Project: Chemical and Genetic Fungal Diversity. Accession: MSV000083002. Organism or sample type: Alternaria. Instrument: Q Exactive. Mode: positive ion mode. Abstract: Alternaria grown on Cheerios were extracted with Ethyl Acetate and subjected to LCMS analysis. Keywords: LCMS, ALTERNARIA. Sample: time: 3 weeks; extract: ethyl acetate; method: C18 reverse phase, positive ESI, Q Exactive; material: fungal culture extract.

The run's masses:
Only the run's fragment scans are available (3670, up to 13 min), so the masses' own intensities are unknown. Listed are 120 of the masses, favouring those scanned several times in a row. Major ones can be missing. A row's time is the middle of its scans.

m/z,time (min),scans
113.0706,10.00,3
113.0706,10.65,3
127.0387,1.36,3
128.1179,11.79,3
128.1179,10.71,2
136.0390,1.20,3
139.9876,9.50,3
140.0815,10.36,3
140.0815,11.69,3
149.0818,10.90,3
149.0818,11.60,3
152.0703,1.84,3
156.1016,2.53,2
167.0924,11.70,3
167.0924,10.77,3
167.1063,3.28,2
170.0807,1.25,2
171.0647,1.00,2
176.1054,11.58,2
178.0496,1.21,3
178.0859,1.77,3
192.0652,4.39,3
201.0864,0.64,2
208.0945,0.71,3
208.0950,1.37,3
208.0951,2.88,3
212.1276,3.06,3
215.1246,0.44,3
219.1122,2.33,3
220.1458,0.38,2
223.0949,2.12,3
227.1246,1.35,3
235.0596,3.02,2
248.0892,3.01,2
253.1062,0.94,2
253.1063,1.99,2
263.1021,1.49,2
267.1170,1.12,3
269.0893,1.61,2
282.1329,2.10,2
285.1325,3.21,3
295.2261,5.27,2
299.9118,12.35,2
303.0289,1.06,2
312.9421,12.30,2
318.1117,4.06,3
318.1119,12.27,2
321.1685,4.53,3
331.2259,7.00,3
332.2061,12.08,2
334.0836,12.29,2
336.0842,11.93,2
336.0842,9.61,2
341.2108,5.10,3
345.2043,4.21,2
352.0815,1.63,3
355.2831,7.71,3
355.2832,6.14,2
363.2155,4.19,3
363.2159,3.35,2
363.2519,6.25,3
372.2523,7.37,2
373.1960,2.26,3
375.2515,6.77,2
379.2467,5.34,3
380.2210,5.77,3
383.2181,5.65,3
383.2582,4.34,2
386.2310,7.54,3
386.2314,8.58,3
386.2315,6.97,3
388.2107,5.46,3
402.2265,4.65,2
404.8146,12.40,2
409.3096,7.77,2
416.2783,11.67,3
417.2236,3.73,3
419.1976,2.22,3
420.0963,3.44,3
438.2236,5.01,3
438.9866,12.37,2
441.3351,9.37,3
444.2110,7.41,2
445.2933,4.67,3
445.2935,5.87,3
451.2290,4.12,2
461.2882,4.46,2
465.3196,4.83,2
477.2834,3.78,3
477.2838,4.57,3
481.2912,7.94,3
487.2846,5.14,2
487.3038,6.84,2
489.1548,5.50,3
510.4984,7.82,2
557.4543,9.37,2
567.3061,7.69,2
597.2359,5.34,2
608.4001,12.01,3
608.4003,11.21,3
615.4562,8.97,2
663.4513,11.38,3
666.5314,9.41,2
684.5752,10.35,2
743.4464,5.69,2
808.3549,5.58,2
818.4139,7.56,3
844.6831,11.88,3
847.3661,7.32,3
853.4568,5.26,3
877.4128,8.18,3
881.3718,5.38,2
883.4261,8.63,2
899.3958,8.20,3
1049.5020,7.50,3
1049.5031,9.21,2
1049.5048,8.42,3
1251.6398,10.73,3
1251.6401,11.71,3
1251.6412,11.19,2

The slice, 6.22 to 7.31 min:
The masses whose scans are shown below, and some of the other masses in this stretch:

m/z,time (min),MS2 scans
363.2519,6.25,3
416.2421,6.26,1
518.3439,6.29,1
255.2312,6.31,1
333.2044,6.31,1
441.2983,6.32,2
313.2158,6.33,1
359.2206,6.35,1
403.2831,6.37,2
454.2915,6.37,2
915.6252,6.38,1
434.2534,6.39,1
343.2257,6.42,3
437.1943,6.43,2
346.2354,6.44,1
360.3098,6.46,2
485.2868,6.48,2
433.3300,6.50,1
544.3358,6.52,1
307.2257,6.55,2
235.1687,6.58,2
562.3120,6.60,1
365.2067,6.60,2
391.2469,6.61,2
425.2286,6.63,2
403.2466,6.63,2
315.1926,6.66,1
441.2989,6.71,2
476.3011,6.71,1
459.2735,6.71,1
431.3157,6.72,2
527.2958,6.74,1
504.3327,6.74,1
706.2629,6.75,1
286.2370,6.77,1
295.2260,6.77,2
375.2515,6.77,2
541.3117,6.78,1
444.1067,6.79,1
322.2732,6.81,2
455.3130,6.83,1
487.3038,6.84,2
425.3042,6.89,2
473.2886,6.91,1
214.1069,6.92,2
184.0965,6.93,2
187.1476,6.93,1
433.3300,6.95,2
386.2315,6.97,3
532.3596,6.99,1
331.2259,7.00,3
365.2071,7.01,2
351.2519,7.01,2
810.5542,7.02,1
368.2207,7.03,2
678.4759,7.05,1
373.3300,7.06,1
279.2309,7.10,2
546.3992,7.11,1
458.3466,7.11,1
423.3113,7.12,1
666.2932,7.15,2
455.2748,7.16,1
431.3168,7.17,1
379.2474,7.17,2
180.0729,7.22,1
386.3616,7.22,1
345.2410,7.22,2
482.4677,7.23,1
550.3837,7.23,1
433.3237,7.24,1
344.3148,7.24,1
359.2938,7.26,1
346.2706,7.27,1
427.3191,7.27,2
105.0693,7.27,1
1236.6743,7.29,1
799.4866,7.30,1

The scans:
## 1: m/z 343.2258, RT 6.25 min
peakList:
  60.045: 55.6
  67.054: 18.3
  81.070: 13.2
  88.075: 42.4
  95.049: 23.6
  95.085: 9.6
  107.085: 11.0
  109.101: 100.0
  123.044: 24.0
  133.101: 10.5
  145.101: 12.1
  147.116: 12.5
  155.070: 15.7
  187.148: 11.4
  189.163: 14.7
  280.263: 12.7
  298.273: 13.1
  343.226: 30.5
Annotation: Ion formula C22H31O3+; adduct and structure open.
Annotated peaks:
343.226 C22H31O3+ (precursor)
189.163 C14H21+ (C8H10O3 lost)
187.148 C14H19+ (C8H12O3 lost)
155.070 C8H11O3+ (C14H20 lost)
147.116 C11H15+ (C11H16O3 lost)
145.101 C11H13+ (C11H18O3 lost)
133.101 C10H13+
123.044 C7H7O2+
109.101 C8H13+
107.085 C8H11+
95.085 C7H11+
95.049 C6H7O+
81.070 C6H9+
67.054 C5H7+

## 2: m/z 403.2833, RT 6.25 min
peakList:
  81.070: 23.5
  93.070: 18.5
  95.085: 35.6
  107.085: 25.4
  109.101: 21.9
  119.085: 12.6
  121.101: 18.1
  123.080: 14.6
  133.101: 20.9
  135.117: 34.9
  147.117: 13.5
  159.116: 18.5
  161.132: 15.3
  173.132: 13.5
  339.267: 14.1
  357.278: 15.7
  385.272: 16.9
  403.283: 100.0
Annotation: Level 3: related to the [M+H-H2O]+ ion of Asiatic Acid, CC1CCC2(C(=O)O)CCC3(C)C(=CCC4C5(C)CC(O)C(O)C(C)(CO)C5CCC43C)C2C1C, with -C5H8 (-68.0626 Da). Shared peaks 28, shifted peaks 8. That gives C25H39O4+. The link is tentative.
Annotated peaks:
403.283 C25H39O4+ (precursor)
385.272 C25H37O3+ (H2O lost)
357.278 C24H37O2+ (CH2O2 lost)
339.267 C24H35O+ (CH2O2 + H2O lost)
173.132 C13H17+
161.132 C12H17+
159.116 C12H15+
147.117 C11H15+
135.117 C10H15+
133.101 C10H13+
123.080 C8H11O+
119.085 C9H11+
109.101 C8H13+
107.085 C8H11+
95.085 C7H11+
93.070 C7H9+
81.070 C6H9+

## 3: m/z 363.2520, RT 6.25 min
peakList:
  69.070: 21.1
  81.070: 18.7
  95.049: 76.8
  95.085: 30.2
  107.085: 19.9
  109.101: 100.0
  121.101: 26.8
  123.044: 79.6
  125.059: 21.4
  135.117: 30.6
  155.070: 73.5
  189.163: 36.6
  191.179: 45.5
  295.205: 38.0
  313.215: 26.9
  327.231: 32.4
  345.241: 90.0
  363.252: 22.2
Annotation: Ion formula C22H35O4+; adduct and structure open.
Annotated peaks:
363.252 C22H35O4+ (precursor)
345.241 C22H33O3+ (H2O lost)
327.231 C22H31O2+ (2 H2O lost)
313.215 C21H29O2+
295.205 C21H27O+
191.179 C14H23+ (C8H12O4 lost)
189.163 C14H21+ (C8H14O4 lost)
155.070 C8H11O3+
135.117 C10H15+
125.059 C7H9O2+
123.044 C7H7O2+
109.101 C8H13+
107.085 C8H11+
95.085 C7H11+
95.049 C6H7O+
81.070 C6H9+
69.070 C5H9+

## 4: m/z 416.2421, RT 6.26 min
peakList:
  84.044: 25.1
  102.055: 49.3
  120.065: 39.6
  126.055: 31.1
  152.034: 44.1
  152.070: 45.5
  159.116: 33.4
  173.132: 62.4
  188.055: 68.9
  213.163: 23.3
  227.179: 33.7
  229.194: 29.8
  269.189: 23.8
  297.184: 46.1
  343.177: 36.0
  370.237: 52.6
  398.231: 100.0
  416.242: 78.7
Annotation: C24H34NO5+; most likely C24H33NO5 as [M+H]+. No structure assigned.
Annotated peaks:
416.242 C24H34NO5+ (precursor)
398.231 C24H32NO4+ (H2O lost)
370.237 C23H32NO3+ (CH2O2 lost)
343.177 C20H25NO4+•
297.184 C20H25O2+ (C4H9NO3 lost)
269.189 C19H25O+ (C5H9NO4 lost)
229.194 C17H25+ (C7H9NO5 lost)
227.179 C17H23+ (C7H11NO5 lost)
213.163 C16H21+
188.055 C7H10NO5+
173.132 C13H17+
159.116 C12H15+
152.070 C8H10NO2+
152.034 C7H6NO3+
126.055 C6H8NO2+
120.065 C4H10NO3+
102.055 C4H8NO2+
84.044 C4H6NO+

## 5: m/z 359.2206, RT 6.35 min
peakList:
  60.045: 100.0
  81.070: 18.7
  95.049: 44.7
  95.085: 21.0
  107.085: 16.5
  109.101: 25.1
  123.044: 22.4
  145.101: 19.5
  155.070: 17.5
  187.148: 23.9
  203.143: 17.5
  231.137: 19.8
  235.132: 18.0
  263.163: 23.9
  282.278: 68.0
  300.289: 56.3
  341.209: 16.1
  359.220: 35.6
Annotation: C22H31O4+; most likely C22H30O4 as [M+H]+. No structure assigned.
Annotated peaks:
359.220 C22H31O4+ (precursor)
341.209 C22H29O3+ (H2O lost)
263.163 C16H23O3+ (C6H8O lost)
235.132 C14H19O3+ (C8H12O lost)
231.137 C15H19O2+ (C7H12O2 lost)
203.143 C14H19O+ (C8H12O3 lost)
187.148 C14H19+ (C8H12O4 lost)
155.070 C8H11O3+
145.101 C11H13+
123.044 C7H7O2+
109.101 C8H13+
107.085 C8H11+
95.085 C7H11+
95.049 C6H7O+
81.070 C6H9+

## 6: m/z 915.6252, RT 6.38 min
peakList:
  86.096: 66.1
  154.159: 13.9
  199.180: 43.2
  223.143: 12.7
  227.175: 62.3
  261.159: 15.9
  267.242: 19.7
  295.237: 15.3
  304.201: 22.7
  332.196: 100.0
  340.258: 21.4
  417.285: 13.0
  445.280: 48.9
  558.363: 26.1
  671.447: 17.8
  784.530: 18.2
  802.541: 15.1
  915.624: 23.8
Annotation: C48H83N8O9+; most likely C48H82N8O9 as [M+H]+. No structure assigned.
Annotated peaks:
915.624 C48H83N8O9+ (precursor)
802.541 C42H72N7O8+ (C6H11NO lost)
784.530 C42H70N7O7+ (C6H13NO2 lost)
671.447 C36H59N6O6+
417.285 C23H37N4O3+
340.258 C18H34N3O3+
332.196 C18H26N3O3+
304.201 C17H26N3O2+
295.237 C17H31N2O2+
267.242 C16H31N2O+
261.159 C15H21N2O2+
227.175 C12H23N2O2+
223.143 C12H19N2O2+
199.180 C11H23N2O+
154.159 C10H20N+
86.096 C5H12N+

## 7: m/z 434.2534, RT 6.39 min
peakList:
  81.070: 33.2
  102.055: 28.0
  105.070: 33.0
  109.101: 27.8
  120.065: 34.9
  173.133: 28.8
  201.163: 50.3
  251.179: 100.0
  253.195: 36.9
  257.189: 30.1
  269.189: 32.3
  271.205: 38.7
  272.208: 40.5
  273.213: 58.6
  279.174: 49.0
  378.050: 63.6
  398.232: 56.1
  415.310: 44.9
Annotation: Tentative composition C24H36NO6+.
Annotated peaks:
398.232 C24H32NO4+ (2 H2O lost)
271.205 C19H27O+ (C5H9NO5 lost)
269.189 C19H25O+ (C5H11NO5 lost)
257.189 C18H25O+ (C6H11NO5 lost)
253.195 C19H25+ (C5H11NO6 lost)
251.179 C19H23+ (C5H13NO6 lost)
201.163 C15H21+
173.133 C13H17+
120.065 C4H10NO3+
109.101 C8H13+
105.070 C8H9+
102.055 C4H8NO2+
81.070 C6H9+

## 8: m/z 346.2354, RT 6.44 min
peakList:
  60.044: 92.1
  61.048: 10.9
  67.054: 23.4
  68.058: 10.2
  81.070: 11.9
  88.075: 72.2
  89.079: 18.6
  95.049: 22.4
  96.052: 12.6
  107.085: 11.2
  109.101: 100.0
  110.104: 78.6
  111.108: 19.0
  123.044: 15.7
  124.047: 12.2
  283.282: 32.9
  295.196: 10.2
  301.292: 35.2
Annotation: Tentative composition C21H32NO3+.
Annotated peaks:
123.044 C7H7O2+
109.101 C8H13+
107.085 C8H11+
95.049 C6H7O+
81.070 C6H9+
67.054 C5H7+

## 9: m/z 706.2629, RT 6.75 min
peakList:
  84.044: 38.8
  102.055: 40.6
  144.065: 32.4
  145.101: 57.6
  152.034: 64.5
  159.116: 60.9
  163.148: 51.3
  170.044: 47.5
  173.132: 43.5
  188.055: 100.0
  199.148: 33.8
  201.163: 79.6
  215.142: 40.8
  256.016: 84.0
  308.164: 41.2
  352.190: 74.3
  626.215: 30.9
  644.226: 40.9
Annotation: Small ions: 173.132 C13H17+, 170.044 C7H8NO4+, 163.148 C12H19+, 159.116 C12H15+, 145.101 C11H13+, 144.065 C6H10NO3+, 102.055 C4H8NO2+, 84.044 C4H6NO+. Possible markers: 84.044 (glutamate or glutamine fragment). No confident formula. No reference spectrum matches.

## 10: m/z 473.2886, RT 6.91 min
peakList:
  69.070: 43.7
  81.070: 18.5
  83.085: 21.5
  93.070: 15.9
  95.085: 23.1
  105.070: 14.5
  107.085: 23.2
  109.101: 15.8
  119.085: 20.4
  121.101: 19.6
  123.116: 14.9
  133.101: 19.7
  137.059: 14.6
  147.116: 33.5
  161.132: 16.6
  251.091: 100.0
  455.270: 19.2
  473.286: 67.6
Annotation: Candidate ion formulas, none certain: C28H41O6+ 0.85. If C28H41O6+: assigned ions: 251.091 C13H15O5+, 161.132 C12H17+, 147.116 C11H15+, 137.059 C8H9O2+, 133.101 C10H13+, 123.116 C9H15+, 119.085 C9H11+, 109.101 C8H13+, 107.085 C8H11+, 105.070 C8H9+, 95.085 C7H11+, 93.070 C7H9+, 83.085 C6H11+, 81.070 C6H9+, 69.070 C5H9+. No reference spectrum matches.

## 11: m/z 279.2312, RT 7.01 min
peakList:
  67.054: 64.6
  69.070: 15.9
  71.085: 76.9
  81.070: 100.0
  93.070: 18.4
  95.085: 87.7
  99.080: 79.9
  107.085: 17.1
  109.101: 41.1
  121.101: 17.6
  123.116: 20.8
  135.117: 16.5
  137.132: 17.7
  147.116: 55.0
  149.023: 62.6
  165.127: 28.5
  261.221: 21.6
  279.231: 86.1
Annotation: Ion formula C18H31O2+; adduct and structure open.
Annotated peaks:
279.231 C18H31O2+ (precursor)
261.221 C18H29O+ (H2O lost)
165.127 C11H17O+ (C7H14O lost)
147.116 C11H15+ (C7H16O2 lost)
137.132 C10H17+ (C8H14O2 lost)
135.117 C10H15+ (C8H16O2 lost)
123.116 C9H15+ (C9H16O2 lost)
109.101 C8H13+ (C10H18O2 lost)
107.085 C8H11+ (C10H20O2 lost)
99.080 C6H11O+ (C12H20O lost)
95.085 C7H11+ (C11H20O2 lost)
93.070 C7H9+ (C11H22O2 lost)
81.070 C6H9+ (C12H22O2 lost)
71.085 C5H11+
69.070 C5H9+
67.054 C5H7+

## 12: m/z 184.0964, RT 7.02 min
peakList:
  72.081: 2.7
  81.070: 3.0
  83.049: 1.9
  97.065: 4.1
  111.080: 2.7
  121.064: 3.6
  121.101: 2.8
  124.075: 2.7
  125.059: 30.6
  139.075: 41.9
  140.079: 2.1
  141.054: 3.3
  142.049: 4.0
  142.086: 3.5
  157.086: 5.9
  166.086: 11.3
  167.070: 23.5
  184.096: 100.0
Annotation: C9H14NO3+; most likely C9H13NO3 as [M+H]+. No structure assigned.
Annotated peaks:
184.096 C9H14NO3+ (precursor)
167.070 C9H11O3+ (NH3 lost)
166.086 C9H12NO2+ (H2O lost)
157.086 C8H13O3+ (HCN lost)
142.086 C7H12NO2+ (C2H2O lost)
142.049 C6H8NO3+ (C3H6 lost)
141.054 C7H9O3+ (C2H5N lost)
139.075 C8H11O2+ (CH3NO lost)
125.059 C7H9O2+ (C2H5NO lost)
124.075 C7H10NO+ (C2H4O2 lost)
121.064 C8H9O+ (CH5NO2 lost)
111.080 C7H11O+ (C2H3NO2 lost)
97.065 C6H9O+ (C3H5NO2 lost)
83.049 C5H7O+ (C4H7NO2 lost)
81.070 C6H9+ (C3H5NO3 lost)
72.081 C4H10N+ (C5H4O3 lost)
Candidates for C9H13NO3 [M+H]+, with the chance of each:
0.15 3-Aipta, CC(=O)C1=C(O)C(C(C)C)NC1=O
0.85 not listed

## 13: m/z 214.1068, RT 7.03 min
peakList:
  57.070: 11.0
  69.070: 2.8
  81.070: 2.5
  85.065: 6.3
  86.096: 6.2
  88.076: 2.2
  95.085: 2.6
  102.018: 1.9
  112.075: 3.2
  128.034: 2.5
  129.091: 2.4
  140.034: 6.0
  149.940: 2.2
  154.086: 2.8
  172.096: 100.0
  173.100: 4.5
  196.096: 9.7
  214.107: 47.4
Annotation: Ion formula C10H16NO4+; adduct and structure open.
Annotated peaks:
214.107 C10H16NO4+ (precursor)
196.096 C10H14NO3+ (H2O lost)
172.096 C8H14NO3+ (C2H2O lost)
140.034 C6H6NO3+ (C4H10O lost)
86.096 C5H12N+ (C5H4O4 lost)
85.065 C5H9O+ (C5H7NO3 lost)
57.070 C4H9+ (C6H7NO4 lost)

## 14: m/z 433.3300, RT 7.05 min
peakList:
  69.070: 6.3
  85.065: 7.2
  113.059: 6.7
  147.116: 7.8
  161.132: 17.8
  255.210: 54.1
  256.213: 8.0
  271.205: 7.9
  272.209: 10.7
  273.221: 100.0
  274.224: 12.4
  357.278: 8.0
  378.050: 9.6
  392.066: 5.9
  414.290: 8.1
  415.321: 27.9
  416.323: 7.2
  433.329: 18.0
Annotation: C27H45O4+; most likely C27H44O4 as [M+H]+. No structure assigned.
Annotated peaks:
433.329 C27H45O4+ (precursor)
357.278 C24H37O2+ (C3H8O2 lost)
273.221 C19H29O+ (C8H16O3 lost)
271.205 C19H27O+ (C8H18O3 lost)
255.210 C19H27+ (C8H18O4 lost)
161.132 C12H17+
147.116 C11H15+
113.059 C6H9O2+
85.065 C5H9O+
69.070 C5H9+

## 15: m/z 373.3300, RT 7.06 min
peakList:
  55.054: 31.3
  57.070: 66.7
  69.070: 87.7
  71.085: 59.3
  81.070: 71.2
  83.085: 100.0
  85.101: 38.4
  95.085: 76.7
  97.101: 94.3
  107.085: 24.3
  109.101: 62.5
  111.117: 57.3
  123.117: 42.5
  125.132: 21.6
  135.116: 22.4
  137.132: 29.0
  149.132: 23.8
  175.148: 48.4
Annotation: [M+H]+ of C22H44O4; a weak lead is 11,14-dihydroxydocosanoic acid, CCCCCCCCC(O)CCC(O)CCCCCCCCCC(=O)O or something close to it.
Annotated peaks:
175.148 C13H19+
149.132 C11H17+
137.132 C10H17+
135.116 C10H15+
125.132 C9H17+
123.117 C9H15+
111.117 C8H15+
109.101 C8H13+
107.085 C8H11+
97.101 C7H13+
95.085 C7H11+
85.101 C6H13+
83.085 C6H11+
81.070 C6H9+
71.085 C5H11+
69.070 C5H9+
57.070 C4H9+
55.054 C4H7+

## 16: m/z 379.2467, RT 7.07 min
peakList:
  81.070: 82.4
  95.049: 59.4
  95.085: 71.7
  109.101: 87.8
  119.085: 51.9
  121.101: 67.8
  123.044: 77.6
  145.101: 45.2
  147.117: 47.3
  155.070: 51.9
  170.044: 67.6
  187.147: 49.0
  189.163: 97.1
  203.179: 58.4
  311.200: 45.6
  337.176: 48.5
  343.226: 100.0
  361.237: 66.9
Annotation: C22H35O5+; most likely C22H34O5 as [M+H]+. No structure assigned.
Annotated peaks:
361.237 C22H33O4+ (H2O lost)
343.226 C22H31O3+ (2 H2O lost)
311.200 C21H27O2+
203.179 C15H23+ (C7H12O5 lost)
189.163 C14H21+ (C8H14O5 lost)
187.147 C14H19+ (C8H16O5 lost)
155.070 C8H11O3+
147.117 C11H15+
145.101 C11H13+
123.044 C7H7O2+
119.085 C9H11+
109.101 C8H13+
95.085 C7H11+
95.049 C6H7O+
81.070 C6H9+

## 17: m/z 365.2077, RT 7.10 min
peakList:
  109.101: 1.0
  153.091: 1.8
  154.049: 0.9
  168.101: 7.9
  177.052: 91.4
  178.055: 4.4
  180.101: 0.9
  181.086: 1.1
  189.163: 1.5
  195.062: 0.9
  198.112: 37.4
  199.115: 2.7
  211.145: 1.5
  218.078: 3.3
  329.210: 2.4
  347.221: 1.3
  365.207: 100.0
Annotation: Ion formula C22H30NaO3+; adduct and structure open. Another ion of the same compound would help confirm this.
Annotated peaks:
365.207 C22H30NaO3+ (precursor)
177.052 C8H10NaO3+ (C14H20 lost)

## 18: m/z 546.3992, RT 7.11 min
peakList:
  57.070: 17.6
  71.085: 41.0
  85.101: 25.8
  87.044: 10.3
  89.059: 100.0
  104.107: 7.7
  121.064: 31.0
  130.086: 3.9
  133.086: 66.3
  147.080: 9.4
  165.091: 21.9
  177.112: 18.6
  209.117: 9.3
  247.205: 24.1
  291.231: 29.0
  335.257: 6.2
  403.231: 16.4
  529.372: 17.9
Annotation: Ion formula C29H56NO8+; adduct and structure open.
Annotated peaks:
529.372 C29H53O8+ (NH3 lost)
403.231 C20H35O8+ (C9H21N lost)
291.231 C19H31O2+
247.205 C17H27O+
209.117 C12H17O3+
165.091 C10H13O2+
147.080 C10H11O+
121.064 C8H9O+
87.044 C4H7O2+
85.101 C6H13+
71.085 C5H11+
57.070 C4H9+

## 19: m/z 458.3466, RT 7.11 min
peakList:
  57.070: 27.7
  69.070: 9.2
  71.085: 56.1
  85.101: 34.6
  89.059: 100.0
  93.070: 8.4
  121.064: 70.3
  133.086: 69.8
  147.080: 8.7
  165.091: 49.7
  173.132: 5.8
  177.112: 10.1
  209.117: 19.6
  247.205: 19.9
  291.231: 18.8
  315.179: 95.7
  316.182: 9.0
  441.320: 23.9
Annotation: Ion formula C25H48NO6+; adduct and structure open.
Annotated peaks:
441.320 C25H45O6+ (NH3 lost)
315.179 C16H27O6+ (C9H21N lost)
247.205 C17H27O+
209.117 C12H17O3+
173.132 C13H17+
165.091 C10H13O2+
147.080 C10H11O+
121.064 C8H9O+
93.070 C7H9+
85.101 C6H13+
71.085 C5H11+
69.070 C5H9+
57.070 C4H9+

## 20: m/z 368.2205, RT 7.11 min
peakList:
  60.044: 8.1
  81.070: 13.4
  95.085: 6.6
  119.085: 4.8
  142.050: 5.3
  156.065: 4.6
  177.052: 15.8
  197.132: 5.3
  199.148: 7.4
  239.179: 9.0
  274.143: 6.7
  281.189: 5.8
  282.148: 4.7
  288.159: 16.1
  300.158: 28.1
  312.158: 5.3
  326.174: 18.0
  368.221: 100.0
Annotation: Tentative composition C23H30NO3+.
Annotated peaks:
368.221 C23H30NO3+ (precursor)
326.174 C20H24NO3+ (C3H6 lost)
312.158 C19H22NO3+ (C4H8 lost)
300.158 C18H22NO3+ (C5H8 lost)
288.159 C17H22NO3+ (C6H8 lost)
282.148 C18H20NO2+ (C5H10O lost)
281.189 C20H25O+ (C3H5NO2 lost)
274.143 C16H20NO3+ (C7H10 lost)
239.179 C18H23+ (C5H7NO3 lost)
199.148 C15H19+ (C8H11NO3 lost)
197.132 C15H17+ (C8H13NO3 lost)
156.065 C7H10NO3+
142.050 C6H8NO3+
119.085 C9H11+
95.085 C7H11+
81.070 C6H9+
60.044 C2H6NO+

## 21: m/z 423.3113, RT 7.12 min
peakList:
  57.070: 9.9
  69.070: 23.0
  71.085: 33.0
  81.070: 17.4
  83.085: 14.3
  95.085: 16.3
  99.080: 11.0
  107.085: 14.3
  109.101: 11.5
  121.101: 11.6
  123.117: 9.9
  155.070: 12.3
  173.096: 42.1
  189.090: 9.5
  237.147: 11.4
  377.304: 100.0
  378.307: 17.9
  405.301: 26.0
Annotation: Losses from the precursor: H2O to 405.301. Small ions: 155.070 C8H11O3+, 123.117 C9H15+, 109.101 C8H13+, 107.085 C8H11+, 99.080 C6H11O+, 95.085 C7H11+, 83.085 C6H11+, 81.070 C6H9+, 71.085 C5H11+, 69.070 C5H9+, 57.070 C4H9+. No confident formula. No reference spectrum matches.

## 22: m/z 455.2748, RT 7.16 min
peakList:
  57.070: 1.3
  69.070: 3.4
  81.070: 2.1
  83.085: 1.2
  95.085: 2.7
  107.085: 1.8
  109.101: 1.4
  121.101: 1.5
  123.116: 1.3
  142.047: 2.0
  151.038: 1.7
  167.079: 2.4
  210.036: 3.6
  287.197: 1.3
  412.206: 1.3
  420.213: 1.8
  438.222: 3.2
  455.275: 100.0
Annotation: C26H40NaO5+; most likely C26H40O5 as [M+Na]+. No structure assigned. A better scan would help confirm this.
Annotated peaks:
455.275 C26H40NaO5+ (precursor)
287.197 C17H28NaO2+ (C9H12O3 lost)
151.038 C8H7O3+
123.116 C9H15+
109.101 C8H13+
107.085 C8H11+
95.085 C7H11+
83.085 C6H11+
81.070 C6H9+
69.070 C5H9+
57.070 C4H9+

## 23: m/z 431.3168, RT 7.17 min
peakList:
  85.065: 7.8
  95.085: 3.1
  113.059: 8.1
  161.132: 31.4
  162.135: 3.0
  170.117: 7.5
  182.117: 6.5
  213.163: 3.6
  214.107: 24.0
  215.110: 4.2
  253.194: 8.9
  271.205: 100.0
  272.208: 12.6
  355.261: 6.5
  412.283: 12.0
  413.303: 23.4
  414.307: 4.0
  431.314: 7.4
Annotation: Small ions: 170.117 C9H16NO2+, 161.132 C12H17+, 113.059 C6H9O2+, 85.065 C5H9O+. Candidate ion formulas, none certain: C24H47O4S+ 0.08. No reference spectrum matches.

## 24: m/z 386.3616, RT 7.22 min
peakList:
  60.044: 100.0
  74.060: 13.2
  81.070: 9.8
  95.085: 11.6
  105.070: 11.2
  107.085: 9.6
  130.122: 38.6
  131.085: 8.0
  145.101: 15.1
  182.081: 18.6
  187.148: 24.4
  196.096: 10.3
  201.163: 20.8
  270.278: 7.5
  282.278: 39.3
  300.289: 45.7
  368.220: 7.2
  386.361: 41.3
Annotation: Ion formula C23H48NO3+; adduct and structure open.
Annotated peaks:
386.361 C23H48NO3+ (precursor)
300.289 C18H38NO2+ (C5H10O lost)
282.278 C18H36NO+ (C5H12O2 lost)
270.278 C17H36NO+ (C6H12O2 lost)
201.163 C15H21+
187.148 C14H19+
145.101 C11H13+
131.085 C10H11+
130.122 C7H16NO+
107.085 C8H11+
105.070 C8H9+
95.085 C7H11+
81.070 C6H9+
74.060 C3H8NO+
60.044 C2H6NO+

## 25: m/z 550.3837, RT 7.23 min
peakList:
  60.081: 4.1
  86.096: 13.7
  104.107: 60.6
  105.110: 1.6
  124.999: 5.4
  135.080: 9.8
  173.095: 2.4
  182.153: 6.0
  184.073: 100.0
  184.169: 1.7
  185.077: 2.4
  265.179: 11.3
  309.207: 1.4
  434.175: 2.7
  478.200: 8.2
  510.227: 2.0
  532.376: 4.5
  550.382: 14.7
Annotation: Lipid: LPC 20:1 (C28H56NO7P, [M+H]+). The chain is known only by its carbons and double bonds.
Annotated peaks:
550.382 C28H57NO7P+ (precursor)
532.376 C28H55NO6P+ (H2O lost)
265.179 C16H25O3+
184.073 C5H15NO4P+
182.153 C11H20NO+
135.080 C9H11O+
124.999 C2H6O4P+
104.107 C5H14NO+
86.096 C5H12N+
60.081 C3H10N+

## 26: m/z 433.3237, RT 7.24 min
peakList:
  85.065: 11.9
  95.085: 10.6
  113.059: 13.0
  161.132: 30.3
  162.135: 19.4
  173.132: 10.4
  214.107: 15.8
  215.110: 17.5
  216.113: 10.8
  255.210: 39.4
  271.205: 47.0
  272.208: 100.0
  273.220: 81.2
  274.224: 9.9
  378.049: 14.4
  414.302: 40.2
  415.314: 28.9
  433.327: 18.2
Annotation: Losses from the precursor: H2O to 415.314. Small ions: 173.132 C13H17+, 161.132 C12H17+, 113.059 C6H9O2+, 95.085 C7H11+, 85.065 C5H9O+. No confident formula. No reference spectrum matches.

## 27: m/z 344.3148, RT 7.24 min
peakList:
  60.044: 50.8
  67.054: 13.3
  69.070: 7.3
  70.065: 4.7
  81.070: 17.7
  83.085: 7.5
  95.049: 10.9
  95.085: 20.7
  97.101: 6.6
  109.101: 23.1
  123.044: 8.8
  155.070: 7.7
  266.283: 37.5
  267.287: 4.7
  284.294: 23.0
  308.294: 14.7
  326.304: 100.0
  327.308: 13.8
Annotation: Lipid Cer 20:0;O2 (C20H41NO3, [M+H]+); chains and positions are not fixed.
Annotated peaks:
326.304 C20H40NO2+ (H2O lost)
308.294 C20H38NO+ (2 H2O lost)
284.294 C18H38NO+ (C2H4O2 lost)
266.283 C18H36N+ (C2H6O3 lost)
109.101 C8H13+
97.101 C7H13+
95.085 C7H11+
95.049 C6H7O+
83.085 C6H11+
81.070 C6H9+
70.065 C4H8N+
69.070 C5H9+
67.054 C5H7+
60.044 C2H6NO+

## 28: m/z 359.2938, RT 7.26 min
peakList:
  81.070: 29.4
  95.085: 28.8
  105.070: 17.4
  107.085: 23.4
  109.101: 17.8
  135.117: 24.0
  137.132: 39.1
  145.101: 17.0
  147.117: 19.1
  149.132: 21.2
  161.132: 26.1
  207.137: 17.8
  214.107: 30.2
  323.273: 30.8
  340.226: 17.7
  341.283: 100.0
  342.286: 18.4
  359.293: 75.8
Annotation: Ion formula C24H39O2+; adduct and structure open.
Annotated peaks:
359.293 C24H39O2+ (precursor)
341.283 C24H37O+ (H2O lost)
323.273 C24H35+ (2 H2O lost)
207.137 C13H19O2+ (C11H20 lost)
161.132 C12H17+ (C12H22O2 lost)
149.132 C11H17+
147.117 C11H15+
145.101 C11H13+
137.132 C10H17+
135.117 C10H15+
109.101 C8H13+
107.085 C8H11+
105.070 C8H9+
95.085 C7H11+
81.070 C6H9+

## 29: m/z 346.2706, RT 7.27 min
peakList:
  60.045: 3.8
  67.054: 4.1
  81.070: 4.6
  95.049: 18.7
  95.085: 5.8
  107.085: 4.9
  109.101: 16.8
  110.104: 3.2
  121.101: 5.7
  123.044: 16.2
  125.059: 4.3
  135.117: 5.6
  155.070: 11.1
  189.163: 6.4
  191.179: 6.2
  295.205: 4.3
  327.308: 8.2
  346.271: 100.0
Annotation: Lipid NAE 18:2 (C20H37NO2, [M+Na]+); chains and positions are not fixed. Another ion of the same compound would help confirm this.
Annotated peaks:
346.271 C20H37NNaO2+ (precursor)
191.179 C14H23+ (C6H14NNaO2 lost)
189.163 C14H21+
135.117 C10H15+
125.059 C7H9O2+
123.044 C7H7O2+
109.101 C8H13+
107.085 C8H11+
95.085 C7H11+
95.049 C6H7O+
81.070 C6H9+
67.054 C5H7+
60.045 C2H6NO+

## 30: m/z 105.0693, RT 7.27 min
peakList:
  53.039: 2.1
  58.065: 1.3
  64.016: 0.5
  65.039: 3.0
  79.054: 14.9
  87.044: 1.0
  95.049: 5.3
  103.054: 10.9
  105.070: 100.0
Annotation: Ion formula C8H9+; adduct and structure open.
Annotated peaks:
105.070 C8H9+ (precursor)
79.054 C6H7+ (C2H2 lost)
65.039 C5H5+ (C3H4 lost)
53.039 C4H5+ (C4H4 lost)

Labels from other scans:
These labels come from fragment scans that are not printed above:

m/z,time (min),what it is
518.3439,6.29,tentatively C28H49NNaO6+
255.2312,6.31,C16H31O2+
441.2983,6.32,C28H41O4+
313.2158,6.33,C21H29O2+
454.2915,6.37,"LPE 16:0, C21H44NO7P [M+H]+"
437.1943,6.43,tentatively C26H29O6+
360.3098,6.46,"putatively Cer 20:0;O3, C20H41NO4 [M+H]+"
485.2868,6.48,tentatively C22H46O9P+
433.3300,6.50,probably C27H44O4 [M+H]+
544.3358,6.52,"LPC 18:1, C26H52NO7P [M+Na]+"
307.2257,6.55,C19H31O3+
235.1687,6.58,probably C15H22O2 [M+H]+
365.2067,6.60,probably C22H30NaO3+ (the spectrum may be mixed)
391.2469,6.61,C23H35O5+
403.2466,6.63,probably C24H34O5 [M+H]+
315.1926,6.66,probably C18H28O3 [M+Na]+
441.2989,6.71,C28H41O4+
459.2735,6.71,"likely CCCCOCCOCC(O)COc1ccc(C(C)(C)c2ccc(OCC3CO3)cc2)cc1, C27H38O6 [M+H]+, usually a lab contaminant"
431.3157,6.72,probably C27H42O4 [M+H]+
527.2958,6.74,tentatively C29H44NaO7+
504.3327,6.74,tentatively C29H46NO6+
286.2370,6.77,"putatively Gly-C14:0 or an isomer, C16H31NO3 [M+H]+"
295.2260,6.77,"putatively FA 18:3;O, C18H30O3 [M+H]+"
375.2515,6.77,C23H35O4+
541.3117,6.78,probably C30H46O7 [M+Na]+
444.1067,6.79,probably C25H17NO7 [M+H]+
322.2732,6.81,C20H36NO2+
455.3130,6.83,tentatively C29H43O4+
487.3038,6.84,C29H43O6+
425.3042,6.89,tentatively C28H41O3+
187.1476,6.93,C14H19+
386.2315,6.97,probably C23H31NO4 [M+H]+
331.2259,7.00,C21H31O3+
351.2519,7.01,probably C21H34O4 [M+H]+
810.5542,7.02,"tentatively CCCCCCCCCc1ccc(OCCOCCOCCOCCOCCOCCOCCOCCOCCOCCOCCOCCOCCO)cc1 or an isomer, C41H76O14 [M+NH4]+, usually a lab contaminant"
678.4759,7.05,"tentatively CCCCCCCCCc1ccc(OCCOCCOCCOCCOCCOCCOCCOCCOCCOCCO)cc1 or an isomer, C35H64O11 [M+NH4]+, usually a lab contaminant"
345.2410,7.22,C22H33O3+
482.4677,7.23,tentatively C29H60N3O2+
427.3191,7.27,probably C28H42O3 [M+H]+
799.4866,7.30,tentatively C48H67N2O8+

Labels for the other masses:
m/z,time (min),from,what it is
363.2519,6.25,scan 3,C22H35O4+
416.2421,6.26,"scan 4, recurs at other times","probably C24H33NO5 [M+H]+ (perhaps background, or a peak's tail)"
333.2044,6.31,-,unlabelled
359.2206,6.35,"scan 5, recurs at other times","probably C22H30O4 [M+H]+ (perhaps background, or a peak's tail)"
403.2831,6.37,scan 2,C25H39O4+
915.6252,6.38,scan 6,probably C48H82N8O9 [M+H]+
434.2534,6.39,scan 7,tentatively C24H36NO6+
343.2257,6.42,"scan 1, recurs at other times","C22H31O3+ (perhaps background, or a peak's tail)"
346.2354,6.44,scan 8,tentatively C21H32NO3+
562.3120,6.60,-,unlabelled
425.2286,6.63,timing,probably [M+Na]+ of the molecule that gives 403.2466 (C24H34O5)
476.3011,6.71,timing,"probably [M+NH4]+ of the molecule that gives 459.2735 (C27H38O6), usually a lab contaminant"
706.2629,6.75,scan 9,unlabelled
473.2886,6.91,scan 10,unlabelled
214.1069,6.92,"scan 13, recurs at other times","C10H16NO4+ (perhaps background, or a peak's tail)"
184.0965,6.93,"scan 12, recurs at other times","probably C9H13NO3 [M+H]+ (perhaps background, or a peak's tail)"
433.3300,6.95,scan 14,probably C27H44O4 [M+H]+
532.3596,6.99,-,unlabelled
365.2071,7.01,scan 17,probably C22H30NaO3+
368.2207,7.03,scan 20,tentatively C23H30NO3+
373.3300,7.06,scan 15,"tentatively 11,14-dihydroxydocosanoic acid or an isomer, C22H44O4 [M+H]+"
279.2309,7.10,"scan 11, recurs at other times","C18H31O2+ (perhaps background, or a peak's tail)"
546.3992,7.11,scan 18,C29H56NO8+
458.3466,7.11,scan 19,C25H48NO6+
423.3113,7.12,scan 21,unlabelled
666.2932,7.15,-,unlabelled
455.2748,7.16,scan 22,probably C26H40O5 [M+Na]+
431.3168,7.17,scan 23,unlabelled
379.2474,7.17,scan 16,probably C22H34O5 [M+H]+
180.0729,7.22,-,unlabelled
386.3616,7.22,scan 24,C23H48NO3+
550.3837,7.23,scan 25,"LPC 20:1, C28H56NO7P [M+H]+"
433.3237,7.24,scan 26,unlabelled
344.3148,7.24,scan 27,"Cer 20:0;O2, C20H41NO3 [M+H]+"
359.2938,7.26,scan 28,C24H39O2+
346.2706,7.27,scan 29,"likely NAE 18:2, C20H37NO2 [M+Na]+"
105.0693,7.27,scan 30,C8H9+
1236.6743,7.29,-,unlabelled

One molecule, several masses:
- At 6.63 min, 2 masses probably come from one molecule, C24H34O5: 403.2466 [M+H]+ and 425.2286 [M+Na]+.
- At 6.71 min, 2 masses probably come from one molecule, likely CCCCOCCOCC(O)COc1ccc(C(C)(C)c2ccc(OCC3CO3)cc2)cc1 (C27H38O6), usually a lab contaminant: 459.2735 [M+H]+ and 476.3011 [M+NH4]+.